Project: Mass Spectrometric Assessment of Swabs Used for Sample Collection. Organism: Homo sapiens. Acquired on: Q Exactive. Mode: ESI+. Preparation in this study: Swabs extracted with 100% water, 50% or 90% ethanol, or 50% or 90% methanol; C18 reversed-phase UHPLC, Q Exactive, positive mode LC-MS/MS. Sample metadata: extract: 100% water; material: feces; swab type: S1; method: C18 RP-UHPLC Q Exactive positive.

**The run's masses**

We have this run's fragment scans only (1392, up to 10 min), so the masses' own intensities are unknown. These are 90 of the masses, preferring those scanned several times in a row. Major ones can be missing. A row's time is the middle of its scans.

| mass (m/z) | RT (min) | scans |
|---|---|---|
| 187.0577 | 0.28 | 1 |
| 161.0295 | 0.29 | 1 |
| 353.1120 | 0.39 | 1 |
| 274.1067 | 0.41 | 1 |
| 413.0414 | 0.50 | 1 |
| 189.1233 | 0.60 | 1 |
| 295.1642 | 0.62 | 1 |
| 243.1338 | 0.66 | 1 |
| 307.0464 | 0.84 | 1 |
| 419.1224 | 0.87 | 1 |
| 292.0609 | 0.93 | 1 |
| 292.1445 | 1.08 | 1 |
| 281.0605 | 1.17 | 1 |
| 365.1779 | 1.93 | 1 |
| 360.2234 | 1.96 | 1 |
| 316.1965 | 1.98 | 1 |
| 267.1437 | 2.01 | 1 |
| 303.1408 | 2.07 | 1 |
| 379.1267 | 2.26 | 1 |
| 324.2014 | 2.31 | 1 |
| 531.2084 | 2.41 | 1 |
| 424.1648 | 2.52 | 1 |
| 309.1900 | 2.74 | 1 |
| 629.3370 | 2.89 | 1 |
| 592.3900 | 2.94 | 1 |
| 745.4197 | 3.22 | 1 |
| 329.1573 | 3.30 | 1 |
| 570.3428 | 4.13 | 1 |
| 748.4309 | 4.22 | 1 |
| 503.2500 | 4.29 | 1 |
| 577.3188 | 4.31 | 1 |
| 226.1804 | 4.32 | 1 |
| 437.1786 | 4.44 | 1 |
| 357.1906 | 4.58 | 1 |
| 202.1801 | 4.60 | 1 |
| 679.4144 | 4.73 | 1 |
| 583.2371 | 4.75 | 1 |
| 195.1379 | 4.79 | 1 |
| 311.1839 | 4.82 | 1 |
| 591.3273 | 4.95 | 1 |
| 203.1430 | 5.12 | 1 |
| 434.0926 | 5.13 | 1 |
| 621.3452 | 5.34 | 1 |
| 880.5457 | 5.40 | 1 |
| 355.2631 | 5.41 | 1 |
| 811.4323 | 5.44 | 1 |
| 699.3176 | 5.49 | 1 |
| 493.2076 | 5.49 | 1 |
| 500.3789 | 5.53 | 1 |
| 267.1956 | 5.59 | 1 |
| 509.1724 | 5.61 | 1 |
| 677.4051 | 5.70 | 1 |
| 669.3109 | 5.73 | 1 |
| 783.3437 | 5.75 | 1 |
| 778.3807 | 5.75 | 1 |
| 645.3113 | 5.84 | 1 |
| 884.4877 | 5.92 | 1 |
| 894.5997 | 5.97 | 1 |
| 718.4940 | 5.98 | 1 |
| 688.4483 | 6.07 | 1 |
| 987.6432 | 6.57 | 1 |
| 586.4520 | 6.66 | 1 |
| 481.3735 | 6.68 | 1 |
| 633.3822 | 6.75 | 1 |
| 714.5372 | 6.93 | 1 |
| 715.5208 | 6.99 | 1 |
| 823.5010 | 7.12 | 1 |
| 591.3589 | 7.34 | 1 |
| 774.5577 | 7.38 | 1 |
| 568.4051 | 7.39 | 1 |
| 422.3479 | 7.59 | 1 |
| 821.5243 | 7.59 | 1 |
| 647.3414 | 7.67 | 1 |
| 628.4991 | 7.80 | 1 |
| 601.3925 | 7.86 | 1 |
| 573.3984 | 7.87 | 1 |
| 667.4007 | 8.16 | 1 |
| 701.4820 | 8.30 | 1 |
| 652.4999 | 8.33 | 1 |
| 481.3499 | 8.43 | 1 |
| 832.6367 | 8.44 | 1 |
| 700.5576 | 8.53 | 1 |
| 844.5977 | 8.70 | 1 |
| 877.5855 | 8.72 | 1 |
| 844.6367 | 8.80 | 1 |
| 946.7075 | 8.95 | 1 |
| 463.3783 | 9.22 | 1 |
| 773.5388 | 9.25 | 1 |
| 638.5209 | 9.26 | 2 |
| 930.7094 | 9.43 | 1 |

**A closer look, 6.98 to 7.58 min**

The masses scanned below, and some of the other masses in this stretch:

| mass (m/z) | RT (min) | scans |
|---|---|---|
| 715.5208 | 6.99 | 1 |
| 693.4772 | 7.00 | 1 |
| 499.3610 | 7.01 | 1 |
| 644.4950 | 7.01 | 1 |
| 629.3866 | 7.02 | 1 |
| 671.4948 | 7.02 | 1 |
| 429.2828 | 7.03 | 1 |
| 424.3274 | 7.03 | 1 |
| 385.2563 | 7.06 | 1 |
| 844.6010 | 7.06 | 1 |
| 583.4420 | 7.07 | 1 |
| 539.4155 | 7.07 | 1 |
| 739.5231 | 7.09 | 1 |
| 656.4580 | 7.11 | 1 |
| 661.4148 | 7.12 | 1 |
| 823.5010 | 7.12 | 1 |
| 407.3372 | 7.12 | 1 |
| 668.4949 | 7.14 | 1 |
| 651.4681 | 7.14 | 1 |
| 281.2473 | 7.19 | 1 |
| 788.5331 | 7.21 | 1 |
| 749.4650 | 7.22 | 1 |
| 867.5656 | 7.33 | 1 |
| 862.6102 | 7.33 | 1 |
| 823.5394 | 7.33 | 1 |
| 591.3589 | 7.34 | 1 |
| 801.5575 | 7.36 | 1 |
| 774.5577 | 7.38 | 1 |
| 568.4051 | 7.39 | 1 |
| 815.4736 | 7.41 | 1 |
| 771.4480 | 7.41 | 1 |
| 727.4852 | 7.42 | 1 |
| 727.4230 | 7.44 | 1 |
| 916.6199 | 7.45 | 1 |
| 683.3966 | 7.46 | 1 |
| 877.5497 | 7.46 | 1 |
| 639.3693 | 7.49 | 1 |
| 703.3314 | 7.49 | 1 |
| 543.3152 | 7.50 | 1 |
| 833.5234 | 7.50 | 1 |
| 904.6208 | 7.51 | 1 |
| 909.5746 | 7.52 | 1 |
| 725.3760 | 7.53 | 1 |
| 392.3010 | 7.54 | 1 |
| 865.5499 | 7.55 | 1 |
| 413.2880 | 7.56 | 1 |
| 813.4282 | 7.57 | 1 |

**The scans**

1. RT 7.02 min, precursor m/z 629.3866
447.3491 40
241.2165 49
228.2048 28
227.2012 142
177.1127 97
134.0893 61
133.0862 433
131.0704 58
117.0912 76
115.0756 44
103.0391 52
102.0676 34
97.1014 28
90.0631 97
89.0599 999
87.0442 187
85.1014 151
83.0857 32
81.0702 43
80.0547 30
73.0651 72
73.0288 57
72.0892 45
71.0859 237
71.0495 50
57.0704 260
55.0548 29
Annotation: Tentative formulas, best first: C31H58NaO11+, score 0.27. Fragments with one fitting formula: 131.0704 C6H11O3+, 117.0912 C6H13O2+, 103.0391 C4H7O3+, 89.0599 C4H9O2+, 87.0442 C4H7O2+, 85.1014 C6H13+, 73.0651 C4H9O+, 73.0288 C3H5O2+, 71.0859 C5H11+, 71.0495 C4H7O+, 57.0704 C4H9+. Possible markers: 89.0599 (polyethylene glycol unit).

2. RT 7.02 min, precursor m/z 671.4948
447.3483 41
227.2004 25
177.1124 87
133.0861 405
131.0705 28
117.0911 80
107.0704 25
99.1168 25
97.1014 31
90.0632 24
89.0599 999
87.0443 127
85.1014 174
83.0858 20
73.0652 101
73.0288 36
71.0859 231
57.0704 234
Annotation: Tentatively CCCCCCCCCCCCOCCOCCOCCOCCOCCOCCOCCOCCOCCOCCOCCO or a related isomer (C34H70O12, [M+H]+). Estimated probability 0.52. Likely class: Organooxygen compounds.
Peaks: 117.0911 = C6H13O2+; 89.0599 = C4H9O2+; 87.0443 = C4H7O2+; 85.1014 = C6H13+; 73.0652 = C4H9O+; 71.0859 = C5H11+; 57.0704 = C4H9+

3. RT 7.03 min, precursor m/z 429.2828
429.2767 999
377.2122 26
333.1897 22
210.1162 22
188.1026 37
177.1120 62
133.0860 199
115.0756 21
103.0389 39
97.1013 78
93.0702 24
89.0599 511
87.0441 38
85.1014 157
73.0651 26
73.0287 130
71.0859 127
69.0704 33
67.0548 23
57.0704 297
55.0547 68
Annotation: Ion C21H42NaO7+, likely [M+Na]+ of C21H42O7; structure open. Estimated probability 0.75. Likely class: Carboxylic acids and derivatives. Another ion of the same compound would help confirm this.
Peaks: 333.1897 = C14H30NaO7+ (C7H12 lost); 115.0756 = C6H11O2+; 103.0389 = C4H7O3+; 97.1013 = C7H13+; 93.0702 = C7H9+; 89.0599 = C4H9O2+; 87.0441 = C4H7O2+; 85.1014 = C6H13+; 73.0651 = C4H9O+; 73.0287 = C3H5O2+; 71.0859 = C5H11+; 69.0704 = C5H9+; 67.0548 = C5H7+; 57.0704 = C4H9+; 55.0547 = C4H7+

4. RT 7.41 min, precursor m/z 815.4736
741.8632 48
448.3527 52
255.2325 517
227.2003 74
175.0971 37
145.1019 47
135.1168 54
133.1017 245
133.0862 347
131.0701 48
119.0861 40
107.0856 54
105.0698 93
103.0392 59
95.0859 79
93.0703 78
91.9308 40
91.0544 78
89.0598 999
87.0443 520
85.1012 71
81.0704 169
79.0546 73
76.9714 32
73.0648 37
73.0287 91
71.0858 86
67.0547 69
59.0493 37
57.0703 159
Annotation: Fragments with one fitting formula: 135.1168 C10H15+, 107.0856 C8H11+, 105.0698 C8H9+, 103.0392 C4H7O3+, 95.0859 C7H11+, 93.0703 C7H9+, 91.0544 C7H7+, 89.0598 C4H9O2+, 87.0443 C4H7O2+, 85.1012 C6H13+, 81.0704 C6H9+, 79.0546 C6H7+, 73.0287 C3H5O2+, 71.0858 C5H11+, 67.0547 C5H7+, 57.0703 C4H9+. Possible markers: 89.0598 (polyethylene glycol unit).

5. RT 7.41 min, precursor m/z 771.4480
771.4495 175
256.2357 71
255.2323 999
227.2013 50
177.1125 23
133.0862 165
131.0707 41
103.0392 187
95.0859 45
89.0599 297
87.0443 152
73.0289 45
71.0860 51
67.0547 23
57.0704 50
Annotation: Fragments with one fitting formula: 103.0392 C4H7O3+, 89.0599 C4H9O2+, 87.0443 C4H7O2+, 71.0860 C5H11+, 57.0704 C4H9+. Possible markers: 89.0599 (polyethylene glycol unit).

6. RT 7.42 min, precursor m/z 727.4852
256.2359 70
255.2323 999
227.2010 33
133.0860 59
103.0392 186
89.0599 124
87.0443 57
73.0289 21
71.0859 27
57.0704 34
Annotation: Ion formula probably C36H71O14+. Estimated probability 0.89.
Peaks: 255.2323 = C16H31O2+; 103.0392 = C4H7O3+; 89.0599 = C4H9O2+; 87.0443 = C4H7O2+

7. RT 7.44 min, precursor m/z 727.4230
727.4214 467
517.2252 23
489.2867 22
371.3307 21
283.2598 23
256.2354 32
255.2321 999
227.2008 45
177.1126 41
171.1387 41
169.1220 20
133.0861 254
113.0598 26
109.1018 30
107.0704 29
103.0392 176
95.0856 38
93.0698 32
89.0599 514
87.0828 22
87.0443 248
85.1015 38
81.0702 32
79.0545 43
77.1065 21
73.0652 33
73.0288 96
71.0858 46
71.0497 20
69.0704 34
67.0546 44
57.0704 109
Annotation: Tentative formulas, best first: C36H64NaO13+, score 0.30. Fragments with one fitting formula: 103.0392 C4H7O3+, 89.0599 C4H9O2+, 87.0443 C4H7O2+, 73.0288 C3H5O2+, 57.0704 C4H9+. Possible markers: 89.0599 (polyethylene glycol unit).

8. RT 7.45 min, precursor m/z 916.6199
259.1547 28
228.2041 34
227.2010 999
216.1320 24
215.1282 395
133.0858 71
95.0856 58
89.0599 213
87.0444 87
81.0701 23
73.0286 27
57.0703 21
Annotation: Ion C45H90NO17+, likely [M+NH4]+ of C45H86O17; structure open. Estimated probability 0.75.
Peaks: 227.2010 = C14H27O2+; 215.1282 = C11H19O4+; 95.0856 = C7H11+; 89.0599 = C4H9O2+; 87.0444 = C4H7O2+
Possible structures for C45H86O17 [M+NH4]+ (probability): CCCCCCCCCCCC(=O)OCCOCCOCCOCCOCCOCCOCCOCCOCCOCCOCCOCCOC(=O)CCCCCCCC(=O)O (in silico) (15%); none of these (85%)

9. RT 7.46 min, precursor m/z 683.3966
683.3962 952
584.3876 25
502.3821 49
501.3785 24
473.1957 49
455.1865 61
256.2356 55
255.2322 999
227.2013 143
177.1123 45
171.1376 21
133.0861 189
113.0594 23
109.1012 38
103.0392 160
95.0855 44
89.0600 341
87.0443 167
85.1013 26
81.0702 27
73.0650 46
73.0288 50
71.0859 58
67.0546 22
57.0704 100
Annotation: Fragments with one fitting formula: 103.0392 C4H7O3+, 89.0600 C4H9O2+, 87.0443 C4H7O2+, 73.0288 C3H5O2+, 71.0859 C5H11+, 57.0704 C4H9+. Possible markers: 89.0600 (polyethylene glycol unit).

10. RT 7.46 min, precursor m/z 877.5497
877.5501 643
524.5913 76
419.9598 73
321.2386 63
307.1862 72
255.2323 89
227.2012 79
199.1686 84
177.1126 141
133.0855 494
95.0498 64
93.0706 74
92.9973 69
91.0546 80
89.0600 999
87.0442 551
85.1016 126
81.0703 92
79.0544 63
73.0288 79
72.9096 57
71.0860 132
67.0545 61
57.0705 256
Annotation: Ion formula probably C43H82NaO16+. Another ion of the same compound would help confirm this. Estimated probability 0.69.
Peaks: 877.5501 = C43H82NaO16+ precursor; 255.2323 = C16H31O2+; 227.2012 = C14H27O2+; 199.1686 = C12H23O2+; 95.0498 = C6H7O+; 93.0706 = C7H9+; 91.0546 = C7H7+; 89.0600 = C4H9O2+; 87.0442 = C4H7O2+; 85.1016 = C6H13+; 81.0703 = C6H9+; 79.0544 = C6H7+; 73.0288 = C3H5O2+; 71.0860 = C5H11+; 67.0545 = C5H7+; 57.0705 = C4H9+

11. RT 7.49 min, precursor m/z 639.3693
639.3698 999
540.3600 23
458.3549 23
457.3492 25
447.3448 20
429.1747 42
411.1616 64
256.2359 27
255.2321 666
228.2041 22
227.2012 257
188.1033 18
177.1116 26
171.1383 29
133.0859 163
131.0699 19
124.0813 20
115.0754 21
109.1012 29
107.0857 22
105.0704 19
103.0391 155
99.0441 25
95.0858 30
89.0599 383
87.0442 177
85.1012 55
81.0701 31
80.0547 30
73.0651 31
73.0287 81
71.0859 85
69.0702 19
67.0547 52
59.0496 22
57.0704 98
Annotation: Tentative formulas, best first: C29H55N2O13+, score 0.25. Fragments with one fitting formula: 103.0391 C4H7O3+, 89.0599 C4H9O2+, 87.0442 C4H7O2+, 85.1012 C6H13+, 73.0287 C3H5O2+, 71.0859 C5H11+, 67.0547 C5H7+, 57.0704 C4H9+. Possible markers: 89.0599 (polyethylene glycol unit).

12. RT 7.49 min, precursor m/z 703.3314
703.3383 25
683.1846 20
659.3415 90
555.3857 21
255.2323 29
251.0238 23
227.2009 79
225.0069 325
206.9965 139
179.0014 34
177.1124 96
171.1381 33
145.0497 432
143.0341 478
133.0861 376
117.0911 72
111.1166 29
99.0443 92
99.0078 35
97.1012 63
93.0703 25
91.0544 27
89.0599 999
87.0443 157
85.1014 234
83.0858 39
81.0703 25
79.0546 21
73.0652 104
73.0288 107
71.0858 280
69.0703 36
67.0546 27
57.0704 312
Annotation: Fragments with one fitting formula: 145.0497 C6H9O4+, 143.0341 C6H7O4+, 117.0911 C6H13O2+, 99.0443 C5H7O2+, 97.1012 C7H13+, 89.0599 C4H9O2+, 87.0443 C4H7O2+, 85.1014 C6H13+, 73.0652 C4H9O+, 73.0288 C3H5O2+, 71.0858 C5H11+, 57.0704 C4H9+. Possible markers: 89.0599 (polyethylene glycol unit).

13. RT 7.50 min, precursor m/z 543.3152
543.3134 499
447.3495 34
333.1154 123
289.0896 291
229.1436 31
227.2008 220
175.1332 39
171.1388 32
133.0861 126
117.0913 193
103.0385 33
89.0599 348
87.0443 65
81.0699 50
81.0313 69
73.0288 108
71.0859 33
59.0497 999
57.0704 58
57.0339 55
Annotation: Fragments with one fitting formula: 117.0913 C6H13O2+, 89.0599 C4H9O2+, 87.0443 C4H7O2+, 73.0288 C3H5O2+, 59.0497 C3H7O+, 57.0704 C4H9+, 57.0339 C3H5O+. Possible markers: 89.0599 (polyethylene glycol unit).

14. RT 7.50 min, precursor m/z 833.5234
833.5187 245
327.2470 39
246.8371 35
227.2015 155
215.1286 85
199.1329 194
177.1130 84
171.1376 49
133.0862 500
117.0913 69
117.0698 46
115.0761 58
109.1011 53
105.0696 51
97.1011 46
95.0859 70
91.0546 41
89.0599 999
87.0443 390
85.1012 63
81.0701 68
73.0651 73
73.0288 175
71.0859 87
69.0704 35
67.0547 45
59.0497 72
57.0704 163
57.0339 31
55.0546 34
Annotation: Ion C41H78NaO15+, likely [M+Na]+ of C41H78O15; structure open. Another ion of the same compound would help confirm this. Estimated probability 0.84.
Peaks: 833.5187 = C41H78NaO15+ precursor; 227.2015 = C14H27O2+; 215.1286 = C11H19O4+; 199.1329 = C11H19O3+; 171.1376 = C10H19O2+; 117.0913 = C6H13O2+; 117.0698 = C9H9+; 115.0761 = C6H11O2+; 109.1011 = C8H13+; 105.0696 = C8H9+; 97.1011 = C7H13+; 95.0859 = C7H11+; 91.0546 = C7H7+; 89.0599 = C4H9O2+; 87.0443 = C4H7O2+; 85.1012 = C6H13+; 81.0701 = C6H9+; 73.0651 = C4H9O+; 73.0288 = C3H5O2+; 71.0859 = C5H11+; 67.0547 = C5H7+; 59.0497 = C3H7O+; 57.0704 = C4H9+

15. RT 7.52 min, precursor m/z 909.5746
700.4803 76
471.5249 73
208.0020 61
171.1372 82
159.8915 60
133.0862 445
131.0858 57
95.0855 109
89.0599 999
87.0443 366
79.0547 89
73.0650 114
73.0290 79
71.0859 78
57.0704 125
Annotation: Ion C44H86NaO17+, likely [M+Na]+ of C44H86O17; structure open. Another ion of the same compound would help confirm this. Estimated probability 0.87.
Peaks: 171.1372 = C10H19O2+; 131.0858 = C10H11+; 95.0855 = C7H11+; 89.0599 = C4H9O2+; 87.0443 = C4H7O2+; 79.0547 = C6H7+; 73.0650 = C4H9O+; 73.0290 = C3H5O2+; 71.0859 = C5H11+; 57.0704 = C4H9+

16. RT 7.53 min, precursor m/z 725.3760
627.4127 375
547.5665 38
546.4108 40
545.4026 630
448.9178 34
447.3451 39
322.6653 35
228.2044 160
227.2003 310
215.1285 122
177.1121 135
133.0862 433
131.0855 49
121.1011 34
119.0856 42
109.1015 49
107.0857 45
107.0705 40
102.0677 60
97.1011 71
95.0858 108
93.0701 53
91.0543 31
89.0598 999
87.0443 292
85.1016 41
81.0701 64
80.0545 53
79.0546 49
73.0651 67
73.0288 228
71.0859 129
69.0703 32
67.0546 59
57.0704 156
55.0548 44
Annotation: Fragments with one fitting formula: 97.1011 C7H13+, 95.0858 C7H11+, 93.0701 C7H9+, 89.0598 C4H9O2+, 87.0443 C4H7O2+, 81.0701 C6H9+, 73.0651 C4H9O+, 73.0288 C3H5O2+, 71.0859 C5H11+, 67.0546 C5H7+, 57.0704 C4H9+. Possible markers: 89.0598 (polyethylene glycol unit).

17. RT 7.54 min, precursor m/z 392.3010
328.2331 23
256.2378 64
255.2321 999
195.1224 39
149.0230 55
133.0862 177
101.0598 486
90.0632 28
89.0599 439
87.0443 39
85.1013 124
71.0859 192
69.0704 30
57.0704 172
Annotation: Tentative formulas, best first: C20H42NO6+, score 0.88. If right, neutral C20H38O6, [M+NH4]+. Assuming C20H42NO6+: peaks explained: 255.2321 C16H31O2+, 101.0598 C5H9O2+, 89.0599 C4H9O2+, 85.1013 C6H13+, 71.0859 C5H11+, 57.0704 C4H9+.

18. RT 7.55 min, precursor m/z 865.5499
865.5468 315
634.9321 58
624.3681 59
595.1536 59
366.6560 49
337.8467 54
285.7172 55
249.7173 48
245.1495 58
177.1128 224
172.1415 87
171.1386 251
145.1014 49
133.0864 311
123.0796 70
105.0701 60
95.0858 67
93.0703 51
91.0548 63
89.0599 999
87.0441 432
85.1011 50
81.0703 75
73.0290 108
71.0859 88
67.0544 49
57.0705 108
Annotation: Ion C42H82NaO16+, likely [M+Na]+ of C42H82O16; structure open. Another ion of the same compound would help confirm this. Estimated probability 0.87.
Peaks: 865.5468 = C42H82NaO16+ precursor; 171.1386 = C10H19O2+; 145.1014 = C11H13+; 105.0701 = C8H9+; 95.0858 = C7H11+; 93.0703 = C7H9+; 91.0548 = C7H7+; 89.0599 = C4H9O2+; 87.0441 = C4H7O2+; 85.1011 = C6H13+; 81.0703 = C6H9+; 73.0290 = C3H5O2+; 71.0859 = C5H11+; 67.0544 = C5H7+; 57.0705 = C4H9+

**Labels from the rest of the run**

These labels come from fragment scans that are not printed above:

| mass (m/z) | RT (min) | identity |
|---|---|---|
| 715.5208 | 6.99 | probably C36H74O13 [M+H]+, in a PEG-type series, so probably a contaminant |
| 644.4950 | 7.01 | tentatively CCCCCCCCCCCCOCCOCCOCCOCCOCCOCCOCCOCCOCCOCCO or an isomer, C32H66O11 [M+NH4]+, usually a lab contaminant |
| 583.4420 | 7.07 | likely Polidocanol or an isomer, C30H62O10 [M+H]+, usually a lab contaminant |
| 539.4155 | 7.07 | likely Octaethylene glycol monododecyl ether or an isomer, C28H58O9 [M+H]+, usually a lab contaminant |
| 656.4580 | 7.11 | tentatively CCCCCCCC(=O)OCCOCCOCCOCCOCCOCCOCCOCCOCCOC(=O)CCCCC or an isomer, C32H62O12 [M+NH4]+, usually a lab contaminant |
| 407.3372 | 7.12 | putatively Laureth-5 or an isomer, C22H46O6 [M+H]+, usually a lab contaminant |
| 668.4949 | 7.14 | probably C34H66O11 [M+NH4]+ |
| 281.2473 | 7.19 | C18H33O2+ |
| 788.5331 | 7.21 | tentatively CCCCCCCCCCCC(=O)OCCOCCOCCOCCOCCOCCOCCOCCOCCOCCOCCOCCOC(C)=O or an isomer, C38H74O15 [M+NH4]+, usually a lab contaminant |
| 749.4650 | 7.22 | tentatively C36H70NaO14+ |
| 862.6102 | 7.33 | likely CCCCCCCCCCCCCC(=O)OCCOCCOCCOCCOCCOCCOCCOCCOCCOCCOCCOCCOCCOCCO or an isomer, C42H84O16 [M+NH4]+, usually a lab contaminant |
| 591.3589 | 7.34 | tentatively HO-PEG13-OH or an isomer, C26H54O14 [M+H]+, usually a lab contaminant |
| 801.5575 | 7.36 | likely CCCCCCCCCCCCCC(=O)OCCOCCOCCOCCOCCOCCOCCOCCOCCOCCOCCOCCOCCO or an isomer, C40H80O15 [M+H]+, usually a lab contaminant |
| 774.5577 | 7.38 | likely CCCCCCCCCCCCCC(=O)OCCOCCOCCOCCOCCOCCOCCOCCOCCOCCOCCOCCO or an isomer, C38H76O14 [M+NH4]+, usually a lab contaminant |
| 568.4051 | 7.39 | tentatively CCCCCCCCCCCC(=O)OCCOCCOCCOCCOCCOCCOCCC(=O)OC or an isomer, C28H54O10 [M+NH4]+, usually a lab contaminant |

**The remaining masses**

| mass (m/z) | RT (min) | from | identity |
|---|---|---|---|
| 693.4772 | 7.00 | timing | probably [M+Na]+ of the molecule that gives 671.4948 (C34H70O12), usually a lab contaminant |
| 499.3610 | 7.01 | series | likely an ethoxylated polymer, one of a series with steps of C2H4O |
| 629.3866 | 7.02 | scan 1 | not assigned |
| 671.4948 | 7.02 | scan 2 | tentatively CCCCCCCCCCCCOCCOCCOCCOCCOCCOCCOCCOCCOCCOCCOCCO or an isomer, C34H70O12 [M+H]+, usually a lab contaminant |
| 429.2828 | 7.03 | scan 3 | probably C21H42O7 [M+Na]+ |
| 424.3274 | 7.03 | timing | probably [M+NH4]+ of the molecule that gives 429.2828 (C21H42O7) |
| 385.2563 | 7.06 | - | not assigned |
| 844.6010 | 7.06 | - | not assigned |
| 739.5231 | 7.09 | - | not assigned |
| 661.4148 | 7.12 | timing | probably [M+Na]+ of the molecule that gives 656.4580 (C32H62O12), usually a lab contaminant |
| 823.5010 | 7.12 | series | likely an ethoxylated polymer, one of a series with steps of C2H4O |
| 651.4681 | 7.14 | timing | probably [M+H]+ of the molecule that gives 668.4949 (C34H66O11) |
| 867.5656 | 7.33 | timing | probably [M+Na]+ of the molecule that gives 862.6102 (C42H84O16), usually a lab contaminant |
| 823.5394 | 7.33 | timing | probably [M+Na]+ of the molecule that gives 801.5575 (C40H80O15), usually a lab contaminant |
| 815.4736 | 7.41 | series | likely an ethoxylated polymer, one of a series with steps of C2H4O |
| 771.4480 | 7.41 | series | likely an ethoxylated polymer, one of a series with steps of C2H4O |
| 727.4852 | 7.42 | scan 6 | tentatively C36H71O14+ |
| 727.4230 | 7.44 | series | likely an ethoxylated polymer, one of a series with steps of C2H4O |
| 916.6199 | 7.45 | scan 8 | probably C45H86O17 [M+NH4]+ |
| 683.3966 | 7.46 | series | likely an ethoxylated polymer, one of a series with steps of C2H4O |
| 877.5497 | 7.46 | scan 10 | tentatively C43H82NaO16+ |
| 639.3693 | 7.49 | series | likely an ethoxylated polymer, one of a series with steps of C2H4O |
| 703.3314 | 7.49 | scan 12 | not assigned |
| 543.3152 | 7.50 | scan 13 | not assigned |
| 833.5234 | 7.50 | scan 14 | probably C41H78O15 [M+Na]+ |
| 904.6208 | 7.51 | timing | probably [M+NH4]+ of the molecule that gives 909.5746 (C44H86O17), in a PEG-type series, so probably a contaminant |
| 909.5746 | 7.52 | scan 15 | probably C44H86O17 [M+Na]+, in a PEG-type series, so probably a contaminant |
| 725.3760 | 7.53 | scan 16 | not assigned |
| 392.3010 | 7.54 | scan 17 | not assigned |
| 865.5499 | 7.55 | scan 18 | probably C42H82O16 [M+Na]+, in a PEG-type series, so probably a contaminant |
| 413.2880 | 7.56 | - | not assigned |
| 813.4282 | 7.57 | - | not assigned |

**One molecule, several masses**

- At 7.02 min, 2 masses probably come from one molecule, tentatively CCCCCCCCCCCCOCCOCCOCCOCCOCCOCCOCCOCCOCCOCCOCCO or an isomer (C34H70O12), usually a lab contaminant: 671.4948 [M+H]+ and 693.4772 [M+Na]+.
- At 7.03 min, 2 masses probably come from one molecule, C21H42O7: 429.2828 [M+Na]+ and 424.3274 [M+NH4]+.
- At 7.11 min, 2 masses probably come from one molecule, tentatively CCCCCCCC(=O)OCCOCCOCCOCCOCCOCCOCCOCCOCCOC(=O)CCCCC or an isomer (C32H62O12), usually a lab contaminant: 656.4580 [M+NH4]+ and 661.4148 [M+Na]+.
- At 7.14 min, 2 masses probably come from one molecule, C34H66O11: 668.4949 [M+NH4]+ and 651.4681 [M+H]+.
- At 7.33 min, 2 masses probably come from one molecule, likely CCCCCCCCCCCCCC(=O)OCCOCCOCCOCCOCCOCCOCCOCCOCCOCCOCCOCCOCCOCCO or an isomer (C42H84O16), usually a lab contaminant: 862.6102 [M+NH4]+ and 867.5656 [M+Na]+.
- At 7.36 min, 2 masses probably come from one molecule, likely CCCCCCCCCCCCCC(=O)OCCOCCOCCOCCOCCOCCOCCOCCOCCOCCOCCOCCOCCO or an isomer (C40H80O15), usually a lab contaminant: 801.5575 [M+H]+ and 823.5394 [M+Na]+.
- At 7.52 min, 2 masses probably come from one molecule, C44H86O17, in a PEG-type series, so probably a contaminant: 909.5746 [M+Na]+ and 904.6208 [M+NH4]+.